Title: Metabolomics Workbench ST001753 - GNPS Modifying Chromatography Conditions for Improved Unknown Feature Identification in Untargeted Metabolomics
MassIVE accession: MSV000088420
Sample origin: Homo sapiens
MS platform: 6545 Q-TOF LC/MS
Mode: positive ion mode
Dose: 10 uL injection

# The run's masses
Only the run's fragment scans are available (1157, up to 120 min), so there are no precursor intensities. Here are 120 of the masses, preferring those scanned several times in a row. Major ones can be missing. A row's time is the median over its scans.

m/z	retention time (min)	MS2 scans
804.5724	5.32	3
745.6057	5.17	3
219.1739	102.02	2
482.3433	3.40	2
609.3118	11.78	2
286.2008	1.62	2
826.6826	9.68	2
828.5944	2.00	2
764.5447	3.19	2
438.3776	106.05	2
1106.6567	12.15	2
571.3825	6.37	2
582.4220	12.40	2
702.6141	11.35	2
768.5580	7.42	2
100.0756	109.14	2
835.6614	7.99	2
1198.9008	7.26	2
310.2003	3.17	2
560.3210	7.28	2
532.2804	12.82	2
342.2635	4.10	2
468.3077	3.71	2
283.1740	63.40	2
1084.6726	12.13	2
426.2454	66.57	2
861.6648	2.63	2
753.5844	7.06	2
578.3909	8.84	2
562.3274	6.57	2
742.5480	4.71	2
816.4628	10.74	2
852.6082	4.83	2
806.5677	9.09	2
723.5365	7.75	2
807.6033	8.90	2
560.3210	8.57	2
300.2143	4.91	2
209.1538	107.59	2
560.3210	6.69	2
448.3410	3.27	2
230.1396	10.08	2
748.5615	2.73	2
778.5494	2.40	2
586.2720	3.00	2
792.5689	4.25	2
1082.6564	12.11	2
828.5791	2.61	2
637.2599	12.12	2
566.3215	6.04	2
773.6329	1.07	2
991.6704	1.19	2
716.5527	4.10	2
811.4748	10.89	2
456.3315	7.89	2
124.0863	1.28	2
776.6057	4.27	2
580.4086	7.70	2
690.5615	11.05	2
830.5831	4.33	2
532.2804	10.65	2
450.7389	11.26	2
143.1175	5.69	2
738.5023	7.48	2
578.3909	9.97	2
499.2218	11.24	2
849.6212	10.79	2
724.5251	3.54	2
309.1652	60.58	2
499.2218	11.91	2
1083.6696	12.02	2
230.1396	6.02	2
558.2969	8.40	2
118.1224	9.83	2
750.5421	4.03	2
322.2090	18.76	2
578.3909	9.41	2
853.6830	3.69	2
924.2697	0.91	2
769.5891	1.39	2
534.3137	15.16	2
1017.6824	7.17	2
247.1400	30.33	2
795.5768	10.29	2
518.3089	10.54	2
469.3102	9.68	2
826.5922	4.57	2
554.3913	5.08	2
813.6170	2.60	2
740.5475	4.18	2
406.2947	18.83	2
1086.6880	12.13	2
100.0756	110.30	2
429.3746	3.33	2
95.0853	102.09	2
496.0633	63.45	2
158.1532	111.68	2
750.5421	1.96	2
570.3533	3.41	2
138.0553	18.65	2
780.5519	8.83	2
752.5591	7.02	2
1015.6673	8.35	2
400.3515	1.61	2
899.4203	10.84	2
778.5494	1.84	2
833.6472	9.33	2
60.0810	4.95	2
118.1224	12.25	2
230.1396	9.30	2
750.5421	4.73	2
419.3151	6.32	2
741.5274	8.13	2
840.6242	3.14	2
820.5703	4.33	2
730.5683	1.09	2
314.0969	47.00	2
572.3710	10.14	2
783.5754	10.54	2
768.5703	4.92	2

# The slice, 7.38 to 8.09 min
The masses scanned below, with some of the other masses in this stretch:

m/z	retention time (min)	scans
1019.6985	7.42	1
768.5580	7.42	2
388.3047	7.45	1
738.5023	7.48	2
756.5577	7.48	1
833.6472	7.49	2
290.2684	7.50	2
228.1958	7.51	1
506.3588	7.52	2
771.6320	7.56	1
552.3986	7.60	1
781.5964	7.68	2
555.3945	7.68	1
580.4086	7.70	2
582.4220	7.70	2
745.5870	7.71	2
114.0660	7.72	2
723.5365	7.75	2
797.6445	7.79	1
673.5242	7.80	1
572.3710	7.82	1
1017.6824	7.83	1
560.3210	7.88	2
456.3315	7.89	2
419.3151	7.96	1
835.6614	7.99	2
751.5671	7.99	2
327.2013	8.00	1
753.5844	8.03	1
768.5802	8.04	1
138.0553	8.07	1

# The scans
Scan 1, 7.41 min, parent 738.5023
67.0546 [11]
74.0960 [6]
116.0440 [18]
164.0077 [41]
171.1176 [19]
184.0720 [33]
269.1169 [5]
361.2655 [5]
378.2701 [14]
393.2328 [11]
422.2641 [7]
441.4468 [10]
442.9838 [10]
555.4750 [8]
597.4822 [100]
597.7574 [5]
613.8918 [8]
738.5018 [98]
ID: Tentative composition C39H74NNaO8P+. A better scan would help confirm this.
Assigned peaks:
738.5018 C39H74NNaO8P+ precursor
597.4822 C37H66NaO4+
269.1169 C17H17O3+
164.0077 C2H8NNaO4P+
74.0960 C4H12N+
67.0546 C5H7+

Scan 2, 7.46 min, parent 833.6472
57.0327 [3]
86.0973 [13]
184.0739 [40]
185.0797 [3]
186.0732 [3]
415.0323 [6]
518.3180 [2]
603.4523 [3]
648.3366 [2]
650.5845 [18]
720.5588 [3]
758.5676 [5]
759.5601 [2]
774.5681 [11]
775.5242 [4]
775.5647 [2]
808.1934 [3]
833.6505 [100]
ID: Tentative composition C47H91N2NaO6P+.
Assigned peaks:
833.6505 C47H91N2NaO6P+ precursor
603.4523 C35H65NaO4P+
57.0327 C3H5O+

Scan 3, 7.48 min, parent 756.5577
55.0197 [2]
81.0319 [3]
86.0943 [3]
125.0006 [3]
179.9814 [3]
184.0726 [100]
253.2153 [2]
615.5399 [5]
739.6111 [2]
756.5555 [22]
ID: The ion is C42H79NO8P+.

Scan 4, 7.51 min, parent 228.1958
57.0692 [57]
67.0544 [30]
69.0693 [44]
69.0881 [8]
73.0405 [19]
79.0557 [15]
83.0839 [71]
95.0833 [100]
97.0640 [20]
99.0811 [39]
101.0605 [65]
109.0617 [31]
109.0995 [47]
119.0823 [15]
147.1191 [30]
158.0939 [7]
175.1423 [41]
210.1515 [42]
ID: The ion is C13H26NO2+. Some main peaks are unassigned, so the spectrum may be mixed.

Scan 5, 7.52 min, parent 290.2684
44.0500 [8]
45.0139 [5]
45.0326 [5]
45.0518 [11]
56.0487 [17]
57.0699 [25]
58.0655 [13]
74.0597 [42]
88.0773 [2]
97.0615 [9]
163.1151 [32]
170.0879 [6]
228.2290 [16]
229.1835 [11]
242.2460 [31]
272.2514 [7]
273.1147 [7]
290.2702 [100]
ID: Low-mass fragments fit 74.0597 C3H8NO+, 58.0655 C3H8N+, 57.0699 C4H9+, 56.0487 C3H6N+, 45.0326 C2H5O+, 44.0500 C2H6N+. Formula: undetermined. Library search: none.

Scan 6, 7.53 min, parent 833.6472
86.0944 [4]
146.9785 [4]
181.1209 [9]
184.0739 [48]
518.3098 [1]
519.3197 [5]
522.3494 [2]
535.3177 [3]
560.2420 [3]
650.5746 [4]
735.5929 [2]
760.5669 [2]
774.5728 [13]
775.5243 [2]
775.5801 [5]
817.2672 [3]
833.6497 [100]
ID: The ion is C47H91N2NaO6P+.
Assigned peaks:
833.6497 C47H91N2NaO6P+ precursor
775.5801 C44H83NNaO6P+•
774.5728 C44H82NNaO6P+ (loss of C3H9N)
519.3197 C28H49NaO5P+
181.1209 C11H17O2+

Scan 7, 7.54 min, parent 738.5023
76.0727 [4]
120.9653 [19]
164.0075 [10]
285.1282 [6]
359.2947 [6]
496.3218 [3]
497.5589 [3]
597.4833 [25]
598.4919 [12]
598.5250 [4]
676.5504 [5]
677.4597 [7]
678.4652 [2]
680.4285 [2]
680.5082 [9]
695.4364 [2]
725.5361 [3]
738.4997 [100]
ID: Likely the lipid PE 34:2 (C39H74NO8P, [M+Na]+).
Assigned peaks:
738.4997 C39H74NNaO8P+ precursor
597.4833 C37H66NaO4+
359.2947 C24H39O2+
285.1282 C21H17O+
164.0075 C2H8NNaO4P+

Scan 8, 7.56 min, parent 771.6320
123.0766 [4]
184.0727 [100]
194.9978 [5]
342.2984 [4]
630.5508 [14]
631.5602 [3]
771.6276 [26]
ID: Fragments are those of a sphingomyelin. Mass fits SM 39:2;O2, C44H87N2O6P, as [M+H]+.
Assigned peaks:
771.6276 C44H88N2O6P+ precursor
342.2984 C20H40NO3+

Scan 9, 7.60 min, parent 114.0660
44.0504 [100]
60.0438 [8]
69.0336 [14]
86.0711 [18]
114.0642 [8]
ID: Likely formula C4H7N3O ([M+H]+, ion C4H8N3O+).

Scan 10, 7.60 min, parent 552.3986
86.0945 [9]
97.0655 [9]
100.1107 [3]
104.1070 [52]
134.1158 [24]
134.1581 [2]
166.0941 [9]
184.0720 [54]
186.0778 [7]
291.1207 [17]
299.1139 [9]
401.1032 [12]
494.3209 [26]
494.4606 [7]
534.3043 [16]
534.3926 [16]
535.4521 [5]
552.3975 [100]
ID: LPC 20:0, C28H58NO7P, [M+H]+; lysophosphatidylcholine by its class-specific fragments.
Assigned peaks:
552.3975 C28H59NO7P+ precursor
534.3926 C28H57NO6P+ (loss of H2O)
494.3209 C24H49NO7P+ (loss of C4H10)
104.1070 C5H14NO+
97.0655 C6H9O+

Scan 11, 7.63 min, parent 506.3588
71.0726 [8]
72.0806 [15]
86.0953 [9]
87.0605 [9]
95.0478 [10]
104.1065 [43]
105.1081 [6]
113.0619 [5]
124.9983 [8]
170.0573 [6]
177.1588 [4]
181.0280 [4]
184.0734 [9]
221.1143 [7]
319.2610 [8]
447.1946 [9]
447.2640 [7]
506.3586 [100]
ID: The ion is C26H53NO6P+. Likely class: Glycerophospholipids.
Assigned peaks:
506.3586 C26H53NO6P+ precursor
170.0573 C4H13NO4P+
104.1065 C5H14NO+
86.0953 C5H12N+
72.0806 C4H10N+

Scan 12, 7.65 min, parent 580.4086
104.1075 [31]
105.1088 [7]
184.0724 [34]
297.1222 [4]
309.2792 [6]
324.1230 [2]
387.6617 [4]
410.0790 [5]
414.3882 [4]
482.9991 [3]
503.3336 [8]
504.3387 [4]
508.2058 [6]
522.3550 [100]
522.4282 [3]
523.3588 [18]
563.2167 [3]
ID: Tentative composition C28H59N3O7P+. A better scan would help confirm this.
Assigned peaks:
522.3550 C26H53NO7P+ (loss of C2H6N2)
309.2792 C20H37O2+
104.1075 C5H14NO+

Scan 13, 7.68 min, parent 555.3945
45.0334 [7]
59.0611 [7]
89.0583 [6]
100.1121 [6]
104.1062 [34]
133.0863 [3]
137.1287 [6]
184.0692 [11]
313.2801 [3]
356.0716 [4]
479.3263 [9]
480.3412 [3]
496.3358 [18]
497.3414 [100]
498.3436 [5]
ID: Low-mass fragments fit 104.1062 C5H14NO+, 100.1121 C6H14N+, 45.0334 C2H5O+. Commonly read as 104.1062 (choline), though other structures fit. Formula: undetermined. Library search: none.

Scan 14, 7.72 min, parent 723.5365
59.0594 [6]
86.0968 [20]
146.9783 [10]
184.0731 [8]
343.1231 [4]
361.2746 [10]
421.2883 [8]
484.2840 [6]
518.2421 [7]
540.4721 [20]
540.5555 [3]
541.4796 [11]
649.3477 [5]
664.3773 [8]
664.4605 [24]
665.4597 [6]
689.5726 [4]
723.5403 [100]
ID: Mass differences fit C3H9N to 664.4605. Low-mass fragments fit 86.0968 C5H12N+, 59.0594 C2H7N2+. Formula: undetermined. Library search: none.

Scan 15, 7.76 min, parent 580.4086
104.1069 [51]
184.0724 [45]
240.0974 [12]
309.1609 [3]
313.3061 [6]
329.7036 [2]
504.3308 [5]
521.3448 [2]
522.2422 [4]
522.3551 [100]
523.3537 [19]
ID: Tentative composition C28H59N3O7P+.
Assigned peaks:
522.3551 C26H53NO7P+ (loss of C2H6N2)
240.0974 C10H14N3O4+
104.1069 C5H14NO+

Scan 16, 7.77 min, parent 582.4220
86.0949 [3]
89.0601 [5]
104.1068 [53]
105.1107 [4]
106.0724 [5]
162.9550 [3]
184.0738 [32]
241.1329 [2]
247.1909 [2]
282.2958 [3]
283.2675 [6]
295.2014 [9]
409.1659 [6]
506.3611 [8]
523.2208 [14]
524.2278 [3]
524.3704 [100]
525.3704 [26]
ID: Low-mass fragments fit 104.1068 C5H14NO+, 89.0601 C4H9O2+. Commonly read as 104.1068 (choline), though other structures fit. Formula: undetermined. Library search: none.

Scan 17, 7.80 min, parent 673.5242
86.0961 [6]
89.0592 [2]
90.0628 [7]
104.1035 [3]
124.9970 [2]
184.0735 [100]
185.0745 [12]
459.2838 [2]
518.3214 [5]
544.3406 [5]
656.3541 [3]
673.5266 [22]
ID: Lipid: SM 32:2;O2 (C37H73N2O6P, [M+H]+).
Assigned peaks:
673.5266 C37H74N2O6P+ precursor
86.0961 C5H12N+

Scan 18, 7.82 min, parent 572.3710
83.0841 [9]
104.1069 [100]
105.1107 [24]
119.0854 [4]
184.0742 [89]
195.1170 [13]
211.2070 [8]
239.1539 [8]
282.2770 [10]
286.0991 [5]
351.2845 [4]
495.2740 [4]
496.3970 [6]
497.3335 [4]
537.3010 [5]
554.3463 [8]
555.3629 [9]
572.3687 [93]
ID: [M+H]+ of LPC 22:4, C30H54NO7P (rule-based lipid annotation).
Assigned peaks:
572.3687 C30H55NO7P+ precursor
282.2770 C18H36NO+
195.1170 C15H15+
119.0854 C9H11+
104.1069 C5H14NO+

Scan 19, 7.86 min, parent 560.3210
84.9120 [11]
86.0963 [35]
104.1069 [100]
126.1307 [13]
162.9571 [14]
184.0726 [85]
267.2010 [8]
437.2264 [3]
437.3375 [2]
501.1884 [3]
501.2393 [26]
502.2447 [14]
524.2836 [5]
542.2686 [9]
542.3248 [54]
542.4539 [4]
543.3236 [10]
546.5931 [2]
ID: Low-mass fragments fit 104.1069 C5H14NO+, 86.0963 C5H12N+. Commonly read as 104.1069 (choline), though other structures fit. Formula: undetermined. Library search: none.

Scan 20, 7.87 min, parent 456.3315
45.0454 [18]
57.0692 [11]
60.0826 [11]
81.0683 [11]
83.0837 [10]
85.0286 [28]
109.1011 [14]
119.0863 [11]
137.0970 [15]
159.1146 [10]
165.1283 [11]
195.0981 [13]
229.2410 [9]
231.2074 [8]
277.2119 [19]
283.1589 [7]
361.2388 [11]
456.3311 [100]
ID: Tentative composition C25H46NO6+.

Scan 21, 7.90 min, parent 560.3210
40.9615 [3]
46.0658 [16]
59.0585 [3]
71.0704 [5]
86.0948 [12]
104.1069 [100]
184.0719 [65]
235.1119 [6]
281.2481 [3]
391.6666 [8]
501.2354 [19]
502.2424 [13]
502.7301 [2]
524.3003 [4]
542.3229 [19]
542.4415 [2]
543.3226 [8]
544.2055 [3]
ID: Ranked ion formulas (unconfirmed): C31H46NO8+, score 0.55. If C31H46NO8+: fragment formulas: 502.2424 C27H36NO8+, 235.1119 C17H15O+. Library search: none.

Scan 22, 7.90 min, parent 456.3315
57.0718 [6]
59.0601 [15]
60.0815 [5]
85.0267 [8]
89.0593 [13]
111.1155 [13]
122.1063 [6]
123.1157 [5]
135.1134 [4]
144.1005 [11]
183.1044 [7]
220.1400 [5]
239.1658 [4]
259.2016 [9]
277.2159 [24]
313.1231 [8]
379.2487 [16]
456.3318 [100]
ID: A weak lead: CAR 18:2;O2, C25H45NO6, [M+H]+.

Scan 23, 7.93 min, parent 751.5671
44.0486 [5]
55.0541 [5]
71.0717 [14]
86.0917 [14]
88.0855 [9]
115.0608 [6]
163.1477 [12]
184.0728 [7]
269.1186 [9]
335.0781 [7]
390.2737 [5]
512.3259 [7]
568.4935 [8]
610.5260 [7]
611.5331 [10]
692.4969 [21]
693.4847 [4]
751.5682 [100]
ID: Low-mass fragments fit 163.1477 C12H19+, 55.0541 C4H7+, 44.0486 C2H6N+. Formula: undetermined. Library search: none.

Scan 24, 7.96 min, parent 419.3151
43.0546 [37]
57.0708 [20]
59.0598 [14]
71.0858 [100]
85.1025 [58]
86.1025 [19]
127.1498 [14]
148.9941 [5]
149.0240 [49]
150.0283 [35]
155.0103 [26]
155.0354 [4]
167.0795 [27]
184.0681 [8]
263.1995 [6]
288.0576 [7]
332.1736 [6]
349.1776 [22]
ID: Likely formula C26H42O4 ([M+H]+, ion C26H43O4+).

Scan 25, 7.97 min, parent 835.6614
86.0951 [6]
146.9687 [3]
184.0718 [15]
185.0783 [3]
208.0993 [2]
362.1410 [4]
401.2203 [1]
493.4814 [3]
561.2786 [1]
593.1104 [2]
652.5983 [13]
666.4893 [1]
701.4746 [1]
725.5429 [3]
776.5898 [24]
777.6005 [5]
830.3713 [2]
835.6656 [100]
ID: Lipid SM 42:2;O2 (C47H93N2O6P, [M+Na]+); chains and positions are not fixed.
Assigned peaks:
835.6656 C47H93N2NaO6P+ precursor
776.5898 C44H84NNaO6P+ (loss of C3H9N)

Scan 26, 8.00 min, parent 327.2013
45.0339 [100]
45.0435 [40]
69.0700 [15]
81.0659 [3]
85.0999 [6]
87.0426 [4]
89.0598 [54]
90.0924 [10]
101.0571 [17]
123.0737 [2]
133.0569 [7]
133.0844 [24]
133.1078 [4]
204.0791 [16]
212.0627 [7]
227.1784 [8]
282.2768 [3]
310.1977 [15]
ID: [M+H]+ of C14H30O8, probably heptaethylene glycol, OCCOCCOCCOCCOCCOCCOCCO.
Candidates for C14H30O8 [M+H]+, with the chance of each:
heptaethylene glycol, OCCOCCOCCOCCOCCOCCOCCO 0.90
something else 0.10
Assigned peaks:
89.0598 C4H9O2+
69.0700 C5H9+
45.0339 C2H5O+

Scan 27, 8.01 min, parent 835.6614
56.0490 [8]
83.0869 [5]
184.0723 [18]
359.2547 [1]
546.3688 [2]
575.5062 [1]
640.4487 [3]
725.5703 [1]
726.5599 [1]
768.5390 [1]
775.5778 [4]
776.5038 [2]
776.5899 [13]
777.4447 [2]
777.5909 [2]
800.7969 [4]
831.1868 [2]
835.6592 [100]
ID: The ion is C47H93N2NaO6P+. A better scan would help confirm this.
Assigned peaks:
835.6592 C47H93N2NaO6P+ precursor
776.5899 C44H84NNaO6P+ (loss of C3H9N)
56.0490 C3H6N+

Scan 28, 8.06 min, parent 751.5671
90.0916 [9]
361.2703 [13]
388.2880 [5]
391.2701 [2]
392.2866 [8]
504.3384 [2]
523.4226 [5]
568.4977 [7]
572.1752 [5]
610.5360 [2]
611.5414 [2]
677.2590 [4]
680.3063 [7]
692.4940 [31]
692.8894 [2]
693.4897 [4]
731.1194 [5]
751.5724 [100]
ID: Mass differences fit C3H9N to 692.4940. Low-mass fragments fit 90.0916 C4H12NO+. Formula: undetermined. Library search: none.

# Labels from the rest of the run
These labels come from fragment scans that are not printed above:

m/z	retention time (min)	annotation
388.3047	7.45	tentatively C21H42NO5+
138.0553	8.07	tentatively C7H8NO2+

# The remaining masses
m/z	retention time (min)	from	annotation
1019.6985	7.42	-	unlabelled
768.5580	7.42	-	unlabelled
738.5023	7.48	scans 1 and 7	likely PE 34:2, C39H74NO8P [M+Na]+
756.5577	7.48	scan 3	C42H79NO8P+
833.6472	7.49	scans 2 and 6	tentatively C47H91N2NaO6P+
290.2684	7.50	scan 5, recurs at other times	unlabelled (perhaps background, or a peak's tail)
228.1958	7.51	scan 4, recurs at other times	probably C13H26NO2+ (the spectrum may be mixed) (perhaps background, or a peak's tail)
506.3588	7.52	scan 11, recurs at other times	C26H53NO6P+ (perhaps background, or a peak's tail)
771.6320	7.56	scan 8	SM 39:2;O2, C44H87N2O6P [M+H]+
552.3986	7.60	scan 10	LPC 20:0, C28H58NO7P [M+H]+
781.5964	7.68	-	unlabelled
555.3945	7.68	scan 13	unlabelled
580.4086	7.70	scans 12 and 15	tentatively C28H59N3O7P+
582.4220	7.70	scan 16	unlabelled
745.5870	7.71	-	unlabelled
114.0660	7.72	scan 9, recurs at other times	probably C4H7N3O [M+H]+ (perhaps background, or a peak's tail)
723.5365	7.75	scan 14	unlabelled
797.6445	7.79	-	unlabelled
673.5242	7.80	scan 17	SM 32:2;O2, C37H73N2O6P [M+H]+
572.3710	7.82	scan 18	LPC 22:4, C30H54NO7P [M+H]+
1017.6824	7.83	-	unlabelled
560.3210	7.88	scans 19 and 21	unlabelled
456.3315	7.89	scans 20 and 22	tentatively CAR 18:2;O2, C25H45NO6 [M+H]+
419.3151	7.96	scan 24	probably C26H42O4 [M+H]+
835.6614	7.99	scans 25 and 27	SM 42:2;O2, C47H93N2O6P [M+Na]+
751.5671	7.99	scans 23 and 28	unlabelled
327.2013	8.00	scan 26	likely heptaethylene glycol, C14H30O8 [M+H]+, usually a lab contaminant
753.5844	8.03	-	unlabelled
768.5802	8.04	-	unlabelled